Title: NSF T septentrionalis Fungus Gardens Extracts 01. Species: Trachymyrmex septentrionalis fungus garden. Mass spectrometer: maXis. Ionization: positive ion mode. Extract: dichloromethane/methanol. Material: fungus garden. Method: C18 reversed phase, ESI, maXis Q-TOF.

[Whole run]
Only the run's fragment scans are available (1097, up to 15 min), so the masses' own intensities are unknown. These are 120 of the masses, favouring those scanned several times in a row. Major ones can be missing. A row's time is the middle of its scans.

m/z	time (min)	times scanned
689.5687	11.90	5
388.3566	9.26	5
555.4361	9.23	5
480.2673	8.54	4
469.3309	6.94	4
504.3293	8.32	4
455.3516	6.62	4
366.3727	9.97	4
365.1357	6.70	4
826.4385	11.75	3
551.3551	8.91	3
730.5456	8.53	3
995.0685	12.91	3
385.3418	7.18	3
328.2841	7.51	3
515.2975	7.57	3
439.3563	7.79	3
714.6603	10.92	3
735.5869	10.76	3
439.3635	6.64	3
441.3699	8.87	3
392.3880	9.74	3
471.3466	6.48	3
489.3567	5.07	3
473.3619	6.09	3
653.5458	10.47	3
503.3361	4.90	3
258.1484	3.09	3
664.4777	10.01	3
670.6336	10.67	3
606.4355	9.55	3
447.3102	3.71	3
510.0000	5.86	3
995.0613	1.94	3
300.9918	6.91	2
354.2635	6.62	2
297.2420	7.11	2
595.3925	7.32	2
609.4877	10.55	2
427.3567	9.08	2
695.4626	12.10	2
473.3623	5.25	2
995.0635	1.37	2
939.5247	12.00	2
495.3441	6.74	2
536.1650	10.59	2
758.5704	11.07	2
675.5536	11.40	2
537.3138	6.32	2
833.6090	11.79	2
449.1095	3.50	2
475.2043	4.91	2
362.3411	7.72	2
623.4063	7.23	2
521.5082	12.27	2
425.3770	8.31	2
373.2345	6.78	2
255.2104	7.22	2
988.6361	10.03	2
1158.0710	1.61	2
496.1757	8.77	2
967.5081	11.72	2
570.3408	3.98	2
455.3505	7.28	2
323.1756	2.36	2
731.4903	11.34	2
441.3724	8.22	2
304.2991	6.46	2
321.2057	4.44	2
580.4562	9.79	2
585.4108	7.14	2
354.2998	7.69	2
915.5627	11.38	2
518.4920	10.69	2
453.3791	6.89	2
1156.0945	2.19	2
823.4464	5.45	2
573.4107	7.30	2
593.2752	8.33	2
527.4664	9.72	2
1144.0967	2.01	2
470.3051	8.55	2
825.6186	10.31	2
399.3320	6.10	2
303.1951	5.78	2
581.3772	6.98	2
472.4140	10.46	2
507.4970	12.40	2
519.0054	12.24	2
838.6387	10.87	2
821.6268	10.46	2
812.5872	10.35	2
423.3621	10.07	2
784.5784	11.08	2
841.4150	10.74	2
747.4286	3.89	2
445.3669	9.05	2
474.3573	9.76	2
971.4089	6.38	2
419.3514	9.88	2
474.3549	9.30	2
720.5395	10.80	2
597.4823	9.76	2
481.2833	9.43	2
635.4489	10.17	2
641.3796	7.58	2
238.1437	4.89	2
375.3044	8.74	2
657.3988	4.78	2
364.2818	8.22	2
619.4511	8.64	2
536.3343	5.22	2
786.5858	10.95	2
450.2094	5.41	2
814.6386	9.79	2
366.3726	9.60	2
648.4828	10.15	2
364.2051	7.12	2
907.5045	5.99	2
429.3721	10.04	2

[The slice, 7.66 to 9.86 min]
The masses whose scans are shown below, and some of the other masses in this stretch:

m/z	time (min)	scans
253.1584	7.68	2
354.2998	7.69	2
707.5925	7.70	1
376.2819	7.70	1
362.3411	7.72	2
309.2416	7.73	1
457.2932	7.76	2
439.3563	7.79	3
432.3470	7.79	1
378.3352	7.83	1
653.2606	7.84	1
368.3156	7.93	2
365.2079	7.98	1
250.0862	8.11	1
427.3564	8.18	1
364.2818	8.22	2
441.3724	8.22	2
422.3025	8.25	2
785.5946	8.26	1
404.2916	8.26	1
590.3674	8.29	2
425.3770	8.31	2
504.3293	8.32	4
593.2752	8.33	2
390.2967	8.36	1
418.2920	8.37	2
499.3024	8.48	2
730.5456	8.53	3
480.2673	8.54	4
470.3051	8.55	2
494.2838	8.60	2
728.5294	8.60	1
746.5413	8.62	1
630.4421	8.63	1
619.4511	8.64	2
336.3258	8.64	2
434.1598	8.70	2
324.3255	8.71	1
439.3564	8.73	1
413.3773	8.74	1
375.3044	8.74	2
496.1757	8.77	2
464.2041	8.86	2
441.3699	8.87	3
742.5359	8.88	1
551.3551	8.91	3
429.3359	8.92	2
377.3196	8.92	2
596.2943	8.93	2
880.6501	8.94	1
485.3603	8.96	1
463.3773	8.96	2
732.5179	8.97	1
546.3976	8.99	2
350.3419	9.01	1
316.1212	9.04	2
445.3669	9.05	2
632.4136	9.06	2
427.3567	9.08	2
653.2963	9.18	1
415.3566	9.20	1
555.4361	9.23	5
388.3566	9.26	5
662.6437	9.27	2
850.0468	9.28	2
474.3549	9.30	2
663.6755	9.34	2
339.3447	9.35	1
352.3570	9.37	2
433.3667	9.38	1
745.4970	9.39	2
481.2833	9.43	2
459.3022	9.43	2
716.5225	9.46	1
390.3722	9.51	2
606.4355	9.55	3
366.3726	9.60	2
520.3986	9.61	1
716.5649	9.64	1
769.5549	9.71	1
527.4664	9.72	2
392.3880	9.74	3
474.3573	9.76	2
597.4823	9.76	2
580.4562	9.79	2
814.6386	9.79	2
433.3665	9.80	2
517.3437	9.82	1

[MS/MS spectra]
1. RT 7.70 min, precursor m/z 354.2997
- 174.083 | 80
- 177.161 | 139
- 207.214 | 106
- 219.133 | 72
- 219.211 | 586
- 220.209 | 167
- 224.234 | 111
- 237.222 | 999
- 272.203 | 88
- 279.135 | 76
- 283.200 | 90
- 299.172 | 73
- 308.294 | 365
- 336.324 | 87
The ion is C21H40NO3+.
Annotated peaks: 308.294 C20H38NO+ loss of CH2O2 | 237.222 C16H29O+ loss of C5H11NO2 | 219.211 C16H27+ loss of C5H13NO3

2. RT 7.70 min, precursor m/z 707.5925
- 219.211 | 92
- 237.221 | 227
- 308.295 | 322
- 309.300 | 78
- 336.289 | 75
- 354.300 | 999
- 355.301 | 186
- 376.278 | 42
The ion is C42H79N2O6+. Class: Carboxylic acids and derivatives.
Annotated peaks: 354.300 C21H40NO3+ | 336.289 C21H38NO2+ | 308.295 C20H38NO+ | 237.221 C16H29O+ | 219.211 C16H27+

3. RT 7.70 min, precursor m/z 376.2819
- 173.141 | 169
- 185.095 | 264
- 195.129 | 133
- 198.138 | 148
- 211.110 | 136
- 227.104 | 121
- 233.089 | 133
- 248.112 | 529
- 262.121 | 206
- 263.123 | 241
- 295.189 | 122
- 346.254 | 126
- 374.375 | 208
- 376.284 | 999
The ion is C21H39NNaO3+. Another ion of the same compound would help confirm this. Much of the strong signal is not assigned to this ion.

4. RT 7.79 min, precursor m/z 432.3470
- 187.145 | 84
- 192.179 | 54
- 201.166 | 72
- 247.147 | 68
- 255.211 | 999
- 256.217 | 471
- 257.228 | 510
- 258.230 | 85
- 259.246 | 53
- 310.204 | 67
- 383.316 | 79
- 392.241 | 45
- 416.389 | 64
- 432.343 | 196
The ion is C27H46NO3+.
Annotated peaks: 255.211 C19H27+ loss of C8H19NO3

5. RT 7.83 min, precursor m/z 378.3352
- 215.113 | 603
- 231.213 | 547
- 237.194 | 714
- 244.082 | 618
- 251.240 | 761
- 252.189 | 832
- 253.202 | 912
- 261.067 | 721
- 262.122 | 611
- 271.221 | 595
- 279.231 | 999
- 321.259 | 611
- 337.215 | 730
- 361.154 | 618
Best ion formula, uncertain: C24H44NO2+. A better scan would help confirm this.

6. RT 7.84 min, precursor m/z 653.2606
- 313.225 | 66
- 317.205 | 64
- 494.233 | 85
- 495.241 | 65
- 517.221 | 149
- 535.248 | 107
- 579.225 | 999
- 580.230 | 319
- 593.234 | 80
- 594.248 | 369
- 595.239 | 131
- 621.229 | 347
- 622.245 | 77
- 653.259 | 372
Best ion formula, uncertain: C36H37N4O8+. Another ion of the same compound would help confirm this.
Annotated peaks: 653.259 C36H37N4O8+ (precursor) | 579.225 C33H31N4O6+ loss of C3H6O2 | 494.233 C32H32NO4+ loss of C4H5N3O4

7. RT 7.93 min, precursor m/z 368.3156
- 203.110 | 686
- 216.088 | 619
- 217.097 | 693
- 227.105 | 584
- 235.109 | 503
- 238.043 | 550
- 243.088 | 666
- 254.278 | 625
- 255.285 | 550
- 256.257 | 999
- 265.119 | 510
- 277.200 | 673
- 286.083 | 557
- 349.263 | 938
Best ion formula, uncertain: C22H42NO3+.

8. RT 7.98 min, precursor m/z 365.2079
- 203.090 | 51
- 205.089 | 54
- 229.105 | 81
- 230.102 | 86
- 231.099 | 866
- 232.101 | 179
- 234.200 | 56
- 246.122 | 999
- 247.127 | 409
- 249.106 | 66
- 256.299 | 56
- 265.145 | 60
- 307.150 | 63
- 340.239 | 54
Best ion formula, uncertain: C22H30NaO3+. Another ion of the same compound would help confirm this.
Annotated peaks: 246.122 C13H19NaO3+• | 231.099 C12H16NaO3+ loss of C10H14

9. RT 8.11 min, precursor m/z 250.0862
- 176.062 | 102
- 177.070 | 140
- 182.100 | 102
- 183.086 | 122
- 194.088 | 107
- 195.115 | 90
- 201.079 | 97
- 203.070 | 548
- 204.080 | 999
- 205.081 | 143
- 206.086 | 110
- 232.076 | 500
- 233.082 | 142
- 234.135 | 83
The ion is C16H12NO2+. A better scan would help confirm this.
Annotated peaks: 232.076 C16H10NO+ loss of H2O | 204.080 C15H10N+ loss of CH2O2 | 177.070 C14H9+ loss of C2H3NO2 | 176.062 C14H8+•
Chance of each structure for C16H11NO2 [M+H]+: 2-Cyano-3,3-diphenylacrylic acid, N#CC(C(=O)O)=C(c1ccccc1)c1ccccc1 15% | other 85%

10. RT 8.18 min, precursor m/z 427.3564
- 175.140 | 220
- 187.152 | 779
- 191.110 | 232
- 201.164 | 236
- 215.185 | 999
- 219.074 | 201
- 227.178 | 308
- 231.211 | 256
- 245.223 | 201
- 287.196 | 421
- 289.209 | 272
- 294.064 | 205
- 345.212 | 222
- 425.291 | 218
Best ion formula, uncertain: C29H47O2+. Much of the strong signal is not assigned to this ion.

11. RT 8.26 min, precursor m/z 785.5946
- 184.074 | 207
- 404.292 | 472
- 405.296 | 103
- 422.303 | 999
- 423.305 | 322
Ion C52H78N2NaO2+, likely [2M+Na]+ of C26H39NO; structure open. Another ion of the same compound would help confirm this.
Annotated peaks: 422.303 C26H41NNaO2+ | 404.292 C26H39NNaO+

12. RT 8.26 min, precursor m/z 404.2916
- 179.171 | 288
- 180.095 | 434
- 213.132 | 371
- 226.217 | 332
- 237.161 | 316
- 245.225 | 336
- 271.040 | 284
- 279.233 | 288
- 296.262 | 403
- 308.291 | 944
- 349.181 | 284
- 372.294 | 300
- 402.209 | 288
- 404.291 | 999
Appears at about the same time as scan 11, and together they fit one molecule, C26H39NO, as [2M+Na]+ there and [M+Na]+ here. So this ion is probably C26H39NNaO+.

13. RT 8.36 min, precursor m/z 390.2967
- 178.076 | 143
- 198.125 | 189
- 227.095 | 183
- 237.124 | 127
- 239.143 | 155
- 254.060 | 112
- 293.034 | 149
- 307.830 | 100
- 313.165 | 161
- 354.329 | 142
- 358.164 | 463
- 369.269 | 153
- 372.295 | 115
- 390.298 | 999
The ion is C22H41NNaO3+. Another ion of the same compound would help confirm this. Much of the strong signal is not assigned to this ion.

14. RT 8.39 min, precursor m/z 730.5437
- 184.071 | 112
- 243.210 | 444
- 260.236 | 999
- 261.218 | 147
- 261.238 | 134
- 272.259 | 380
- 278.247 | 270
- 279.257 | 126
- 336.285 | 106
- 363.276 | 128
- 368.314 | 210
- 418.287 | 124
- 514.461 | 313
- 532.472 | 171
Tentatively the lipid HexCer 34:2;O4 (C40H75NO10, [M+H]+). A better scan would help confirm this.
Annotated peaks: 532.472 C34H62NO3+ loss of C6H14O7 | 368.314 C22H42NO3+ | 363.276 C22H37NO3+• | 278.247 C18H32NO+ | 272.259 C16H34NO2+ | 260.236 C18H30N+ | 243.210 C18H27+

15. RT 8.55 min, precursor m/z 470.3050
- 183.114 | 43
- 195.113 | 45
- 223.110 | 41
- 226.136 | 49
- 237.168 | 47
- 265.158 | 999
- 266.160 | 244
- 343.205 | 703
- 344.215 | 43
Best ion formula, uncertain: C32H40NO2+.
Annotated peaks: 343.205 C25H27O+ loss of C7H13NO | 265.158 C19H21O+

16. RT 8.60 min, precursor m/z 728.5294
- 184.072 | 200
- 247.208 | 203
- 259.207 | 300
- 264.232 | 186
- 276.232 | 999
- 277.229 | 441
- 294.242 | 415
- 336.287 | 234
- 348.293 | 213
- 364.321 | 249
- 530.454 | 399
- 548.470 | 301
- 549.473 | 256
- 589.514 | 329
The ion is C40H74NO10+. A better scan would help confirm this.

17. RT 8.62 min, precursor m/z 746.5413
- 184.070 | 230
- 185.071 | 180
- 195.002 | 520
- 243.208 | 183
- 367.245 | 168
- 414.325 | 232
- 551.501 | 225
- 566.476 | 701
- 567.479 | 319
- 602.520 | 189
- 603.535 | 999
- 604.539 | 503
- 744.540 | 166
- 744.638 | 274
Neutral losses: C6H12O6 to 566.476. No confident formula. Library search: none.

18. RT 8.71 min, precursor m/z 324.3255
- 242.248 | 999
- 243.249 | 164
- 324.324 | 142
Ion C21H42NO+, likely [M+H]+ of C21H41NO; structure open.
Annotated peaks: 324.324 C21H42NO+ (precursor) | 242.248 C15H32NO+ loss of C6H10
Chance of each structure for C21H41NO [M+H]+: CCCCCCCCCCCCCCC(=O)NC1CCCCC1 (in silico) 10% | other 90%

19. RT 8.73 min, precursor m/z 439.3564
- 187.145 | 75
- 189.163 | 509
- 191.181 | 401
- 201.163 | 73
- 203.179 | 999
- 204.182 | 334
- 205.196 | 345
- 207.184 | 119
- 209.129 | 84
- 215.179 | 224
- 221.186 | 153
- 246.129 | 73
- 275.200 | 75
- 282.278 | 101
The ion is C30H47O2+. Class: Prenol lipids.
Annotated peaks: 275.200 C18H27O2+ loss of C12H20 | 215.179 C16H23+ | 203.179 C15H23+ | 201.163 C15H21+ | 189.163 C14H21+
Chance of each structure for C30H48O3 [M+H-H2O]+: Katonic acid, CC1(C(=O)O)CCC2(C)CCC3(C)C(=CCC4C5(C)CCC(O)C(C)(C)C5CCC43C)C2C1 18% | Dulcioic acid, CC1C(C(=O)O)CCC2(C)CCC3(C)C(=CCC4C5(C)CCC(O)C(C)(C)C5CCC43C)C12 7% | Ursolic acid (Malol), CC1CC(C(=O)O)C2CCC3(C)C(=CCC4C5(C)CCC(O)C(C)(C)C5CCC43C)C2C1C 5% | Maprounic acid b805169k075, CC1CCC2(C)CCC3(C)C(=CCC4C5(C)CCC(O)C(C)(C)C5CCC43C)C2C1C(=O)O 5% | CC(C)C1CCC2C3=CCC4C5(C)CCC(O)C(C)(C)C5CCC4(C)C3(C)CCC21C(=O)O 3% | other 62%

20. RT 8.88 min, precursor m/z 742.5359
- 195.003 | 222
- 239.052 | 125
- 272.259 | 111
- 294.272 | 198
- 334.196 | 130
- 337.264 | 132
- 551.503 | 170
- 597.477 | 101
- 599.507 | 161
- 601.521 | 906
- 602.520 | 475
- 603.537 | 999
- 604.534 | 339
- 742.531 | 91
Level 3: PE 36:3 | C41H76NO8P | [M+H]+. Only the total of carbons and double bonds is known.
Annotated peaks: 742.531 C41H77NO8P+ (precursor) | 601.521 C39H69O4+ loss of C2H8NO4P | 551.503 C35H67O4+ loss of C6H10NO4P | 272.259 C16H34NO2+

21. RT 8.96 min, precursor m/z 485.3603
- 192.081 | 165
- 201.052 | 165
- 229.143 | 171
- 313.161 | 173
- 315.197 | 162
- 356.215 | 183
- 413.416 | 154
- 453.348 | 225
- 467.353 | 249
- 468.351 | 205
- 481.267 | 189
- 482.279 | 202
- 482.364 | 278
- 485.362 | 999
The ion is C29H50NaO4+. Another ion of the same compound would help confirm this. Much of the strong signal is not assigned to this ion.

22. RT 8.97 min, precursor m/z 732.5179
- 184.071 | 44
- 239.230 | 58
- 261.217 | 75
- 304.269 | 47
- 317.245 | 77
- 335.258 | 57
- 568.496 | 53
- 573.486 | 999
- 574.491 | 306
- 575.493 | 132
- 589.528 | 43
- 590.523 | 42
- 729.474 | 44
Best ion formula, uncertain: C39H75NO9P+. A better scan would help confirm this.
Annotated peaks: 573.486 C37H65O4+ | 568.496 C34H66NO5+ loss of C5H9O4P | 335.258 C21H35O3+

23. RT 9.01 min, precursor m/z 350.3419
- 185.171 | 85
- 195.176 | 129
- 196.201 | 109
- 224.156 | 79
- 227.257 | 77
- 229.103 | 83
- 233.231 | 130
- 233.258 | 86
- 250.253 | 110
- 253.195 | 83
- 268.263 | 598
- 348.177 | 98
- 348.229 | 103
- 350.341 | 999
Best ion formula, uncertain: C23H44NO+. A better scan would help confirm this.

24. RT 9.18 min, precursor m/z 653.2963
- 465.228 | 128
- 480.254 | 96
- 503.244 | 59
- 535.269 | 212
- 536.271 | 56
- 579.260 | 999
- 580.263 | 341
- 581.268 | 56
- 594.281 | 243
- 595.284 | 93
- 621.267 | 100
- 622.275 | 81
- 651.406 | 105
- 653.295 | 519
Ion C37H41N4O7+, likely [M+H]+ of C37H40N4O7; structure open.
Annotated peaks: 653.295 C37H41N4O7+ (precursor) | 594.281 C35H38N4O5+• | 579.260 C34H35N4O5+ loss of C3H6O2 | 480.254 C32H34NO3+ loss of C5H7N3O4
Chance of each structure for C37H40N4O7 [M+H]+: C=Cc1c2[nH]c(c1C)C=C1N=C(C(=C(O)C(=O)OC)C3=NC(=CC4=NC(=C2)C(C)=C4CC)C(C)=C3C(=O)OC)C(CCC(=O)OC)C1C 13% | other 87%

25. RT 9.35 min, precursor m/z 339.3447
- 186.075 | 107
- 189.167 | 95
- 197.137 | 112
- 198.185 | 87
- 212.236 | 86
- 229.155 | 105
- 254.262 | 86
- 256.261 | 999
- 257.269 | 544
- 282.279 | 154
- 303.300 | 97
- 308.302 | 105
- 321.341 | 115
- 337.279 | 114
The ion is C22H44NO+. The selected precursor is its M+1 isotope peak.

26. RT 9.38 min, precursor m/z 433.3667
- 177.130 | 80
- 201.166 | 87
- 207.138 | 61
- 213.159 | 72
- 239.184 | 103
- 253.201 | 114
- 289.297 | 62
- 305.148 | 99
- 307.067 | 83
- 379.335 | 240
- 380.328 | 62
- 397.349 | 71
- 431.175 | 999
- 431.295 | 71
Best ion formula, uncertain: C28H49O3+. Much of the strong signal is not assigned to this ion.

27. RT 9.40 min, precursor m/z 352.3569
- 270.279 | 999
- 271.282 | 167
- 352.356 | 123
Ion C23H46NO+, likely [M+H]+ of C23H45NO; structure open.
Annotated peaks: 352.356 C23H46NO+ (precursor) | 270.279 C17H36NO+ loss of C6H10
Chance of each structure for C23H45NO [M+H]+: N-cyclohexylheptadecanamide, CCCCCCCCCCCCCCCCC(=O)NC1CCCCC1 25% | CCCCCCCCCCCCCCCC(=O)N(C)C1CCCCC1 (in silico) 4% | other 71%

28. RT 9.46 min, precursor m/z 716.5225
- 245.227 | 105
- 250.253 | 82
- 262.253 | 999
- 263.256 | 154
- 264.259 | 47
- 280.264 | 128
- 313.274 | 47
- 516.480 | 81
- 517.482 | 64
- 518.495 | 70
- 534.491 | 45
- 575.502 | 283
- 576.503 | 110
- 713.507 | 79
Ion C39H75NO8P+, likely [M+H]+ of C39H74NO8P; structure open. Class: Glycerophospholipids.
Annotated peaks: 575.502 C37H67O4+ loss of C2H8NO4P | 518.495 C34H64NO2+ loss of C5H11O6P | 517.482 C31H65O5+ loss of C8H10NO3P | 313.274 C19H37O3+ | 280.264 C18H34NO+ | 262.253 C18H32N+ | 250.253 C17H32N+ | 245.227 C18H29+

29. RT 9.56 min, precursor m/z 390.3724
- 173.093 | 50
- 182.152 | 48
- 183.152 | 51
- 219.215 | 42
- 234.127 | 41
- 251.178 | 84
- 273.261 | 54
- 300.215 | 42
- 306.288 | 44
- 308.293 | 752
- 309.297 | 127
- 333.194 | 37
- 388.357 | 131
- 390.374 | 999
Best ion formula, uncertain: C26H48NO+.
Annotated peaks: 390.374 C26H48NO+ (precursor) | 308.293 C20H38NO+ loss of C6H10

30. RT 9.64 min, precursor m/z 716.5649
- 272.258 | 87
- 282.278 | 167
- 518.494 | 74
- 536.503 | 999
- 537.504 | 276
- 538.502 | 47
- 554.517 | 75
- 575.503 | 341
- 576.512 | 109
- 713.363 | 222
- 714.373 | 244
Best ion formula, uncertain: C40H78NO9+. A better scan would help confirm this.
Annotated peaks: 576.512 C37H68O4+• | 575.503 C37H67O4+ | 536.503 C34H66NO3+ loss of C6H12O6 | 518.494 C34H64NO2+ loss of C6H14O7 | 282.278 C18H36NO+ | 272.258 C16H34NO2+

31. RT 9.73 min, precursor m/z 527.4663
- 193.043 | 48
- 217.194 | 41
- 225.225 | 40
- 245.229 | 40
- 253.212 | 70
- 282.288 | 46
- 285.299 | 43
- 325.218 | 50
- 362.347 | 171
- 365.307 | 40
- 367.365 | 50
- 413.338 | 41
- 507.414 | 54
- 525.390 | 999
Best ion formula, uncertain: C32H63O5+. A better scan would help confirm this. Much of the strong signal is not assigned to this ion.

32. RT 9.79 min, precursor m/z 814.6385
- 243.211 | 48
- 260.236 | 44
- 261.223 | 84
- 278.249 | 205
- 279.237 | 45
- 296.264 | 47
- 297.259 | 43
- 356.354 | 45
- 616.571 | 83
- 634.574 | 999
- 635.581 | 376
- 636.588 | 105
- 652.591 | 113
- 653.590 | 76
Ion C46H88NO10+, likely [M+H]+ of C46H87NO10; structure open. Class: Sphingolipids.
Annotated peaks: 634.574 C40H76NO4+ loss of C6H12O6 | 297.259 C22H33+ | 278.249 C18H32NO+ | 260.236 C18H30N+ | 243.211 C18H27+

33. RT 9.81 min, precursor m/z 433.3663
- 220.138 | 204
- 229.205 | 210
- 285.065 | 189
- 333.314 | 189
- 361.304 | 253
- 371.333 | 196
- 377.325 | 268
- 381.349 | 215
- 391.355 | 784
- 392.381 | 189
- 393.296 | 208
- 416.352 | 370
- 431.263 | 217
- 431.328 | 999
Best ion formula, uncertain: C28H49O3+. A better scan would help confirm this.

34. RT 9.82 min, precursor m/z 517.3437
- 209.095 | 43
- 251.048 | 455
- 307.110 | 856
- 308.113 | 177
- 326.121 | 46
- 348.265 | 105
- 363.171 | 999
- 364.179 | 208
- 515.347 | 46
Ion C31H50O4P+, likely [M+H]+ of C31H49O4P; structure open. Class: Organic phosphoric acids and derivatives.
Annotated peaks: 364.179 C20H29O4P+• | 363.171 C20H28O4P+ loss of C11H22 | 307.110 C16H20O4P+ | 209.095 C15H13O+
Chance of each structure for C31H49O4P [M+H]+: CC(C)OP(=O)(Oc1ccc(C(C)(C)C)cc1C(C)(C)C)Oc1ccc(C(C)(C)C)cc1C(C)(C)C (in silico) 14% | CCCOP(=O)(Oc1ccc(C(C)(C)C)cc1C(C)(C)C)Oc1ccc(C(C)(C)C)cc1C(C)(C)C (in silico) 6% | other 80%

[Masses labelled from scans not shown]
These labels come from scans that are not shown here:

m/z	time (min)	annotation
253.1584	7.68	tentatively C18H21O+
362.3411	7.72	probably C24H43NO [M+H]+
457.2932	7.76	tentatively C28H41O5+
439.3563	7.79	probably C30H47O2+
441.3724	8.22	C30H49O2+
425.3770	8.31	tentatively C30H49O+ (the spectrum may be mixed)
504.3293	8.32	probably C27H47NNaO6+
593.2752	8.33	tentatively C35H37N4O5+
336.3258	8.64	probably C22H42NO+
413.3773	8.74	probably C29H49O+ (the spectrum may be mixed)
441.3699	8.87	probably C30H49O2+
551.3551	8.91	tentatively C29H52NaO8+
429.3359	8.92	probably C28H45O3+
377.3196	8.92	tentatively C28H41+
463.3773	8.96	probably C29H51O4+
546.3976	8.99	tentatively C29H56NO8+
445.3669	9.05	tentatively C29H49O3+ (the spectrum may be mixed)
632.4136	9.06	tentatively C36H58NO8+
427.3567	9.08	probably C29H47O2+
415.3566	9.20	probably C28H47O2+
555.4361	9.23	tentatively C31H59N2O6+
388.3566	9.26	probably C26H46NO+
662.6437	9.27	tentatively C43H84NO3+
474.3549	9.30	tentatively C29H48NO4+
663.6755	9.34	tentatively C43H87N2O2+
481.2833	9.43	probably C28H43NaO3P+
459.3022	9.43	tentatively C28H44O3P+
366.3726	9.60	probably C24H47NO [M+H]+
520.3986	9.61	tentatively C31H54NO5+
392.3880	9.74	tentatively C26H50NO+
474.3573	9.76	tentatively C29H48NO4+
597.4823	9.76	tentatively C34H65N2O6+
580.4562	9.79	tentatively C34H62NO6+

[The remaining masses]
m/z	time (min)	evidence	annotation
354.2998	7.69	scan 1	C21H40NO3+
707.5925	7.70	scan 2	C42H79N2O6+
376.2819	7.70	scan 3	probably C21H39NNaO3+ (the spectrum may be mixed)
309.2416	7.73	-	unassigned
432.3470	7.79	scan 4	C27H46NO3+
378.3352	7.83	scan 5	tentatively C24H44NO2+
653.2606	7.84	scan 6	tentatively C36H37N4O8+
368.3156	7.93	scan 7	tentatively C22H42NO3+
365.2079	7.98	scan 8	tentatively C22H30NaO3+
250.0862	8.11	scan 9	probably C16H12NO2+
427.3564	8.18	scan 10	tentatively C29H47O2+ (the spectrum may be mixed)
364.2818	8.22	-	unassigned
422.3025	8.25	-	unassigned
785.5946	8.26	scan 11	probably C26H39NO [2M+Na]+
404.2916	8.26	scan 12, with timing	probably [M+Na]+ of the molecule that gives 785.5946 (C26H39NO)
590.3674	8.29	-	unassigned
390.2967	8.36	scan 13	probably C22H41NNaO3+ (the spectrum may be mixed)
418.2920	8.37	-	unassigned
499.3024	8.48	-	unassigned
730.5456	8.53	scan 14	tentatively HexCer 34:2;O4, C40H75NO10 [M+H]+
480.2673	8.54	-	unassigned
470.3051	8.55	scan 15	tentatively C32H40NO2+
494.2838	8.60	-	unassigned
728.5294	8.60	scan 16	probably C40H74NO10+
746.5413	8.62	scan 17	unassigned
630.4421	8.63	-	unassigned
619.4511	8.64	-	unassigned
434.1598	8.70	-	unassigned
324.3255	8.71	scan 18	probably C21H41NO [M+H]+
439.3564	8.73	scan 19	C30H47O2+
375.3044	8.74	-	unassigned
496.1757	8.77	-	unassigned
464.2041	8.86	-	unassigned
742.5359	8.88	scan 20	PE 36:3, C41H76NO8P [M+H]+
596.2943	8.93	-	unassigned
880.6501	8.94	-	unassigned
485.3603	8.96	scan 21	probably C29H50NaO4+ (the spectrum may be mixed)
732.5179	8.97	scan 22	tentatively C39H75NO9P+
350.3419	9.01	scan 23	tentatively C23H44NO+
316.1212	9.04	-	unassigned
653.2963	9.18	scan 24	probably C37H40N4O7 [M+H]+
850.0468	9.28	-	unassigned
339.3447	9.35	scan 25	perhaps an isotope peak of C22H44NO+
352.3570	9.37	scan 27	probably C23H45NO [M+H]+
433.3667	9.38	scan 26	tentatively C28H49O3+ (the spectrum may be mixed)
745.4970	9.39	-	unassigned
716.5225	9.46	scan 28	probably C39H74NO8P [M+H]+
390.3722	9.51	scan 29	tentatively C26H48NO+
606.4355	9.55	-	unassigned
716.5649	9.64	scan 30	tentatively C40H78NO9+
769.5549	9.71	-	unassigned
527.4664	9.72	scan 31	tentatively C32H63O5+ (the spectrum may be mixed)
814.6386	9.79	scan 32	probably C46H87NO10 [M+H]+
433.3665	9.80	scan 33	tentatively C28H49O3+
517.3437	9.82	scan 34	probably C31H49O4P [M+H]+

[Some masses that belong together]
- At 8.26 min, 2 masses probably come from one molecule, C26H39NO: 785.5946 [2M+Na]+ and 404.2916 [M+Na]+.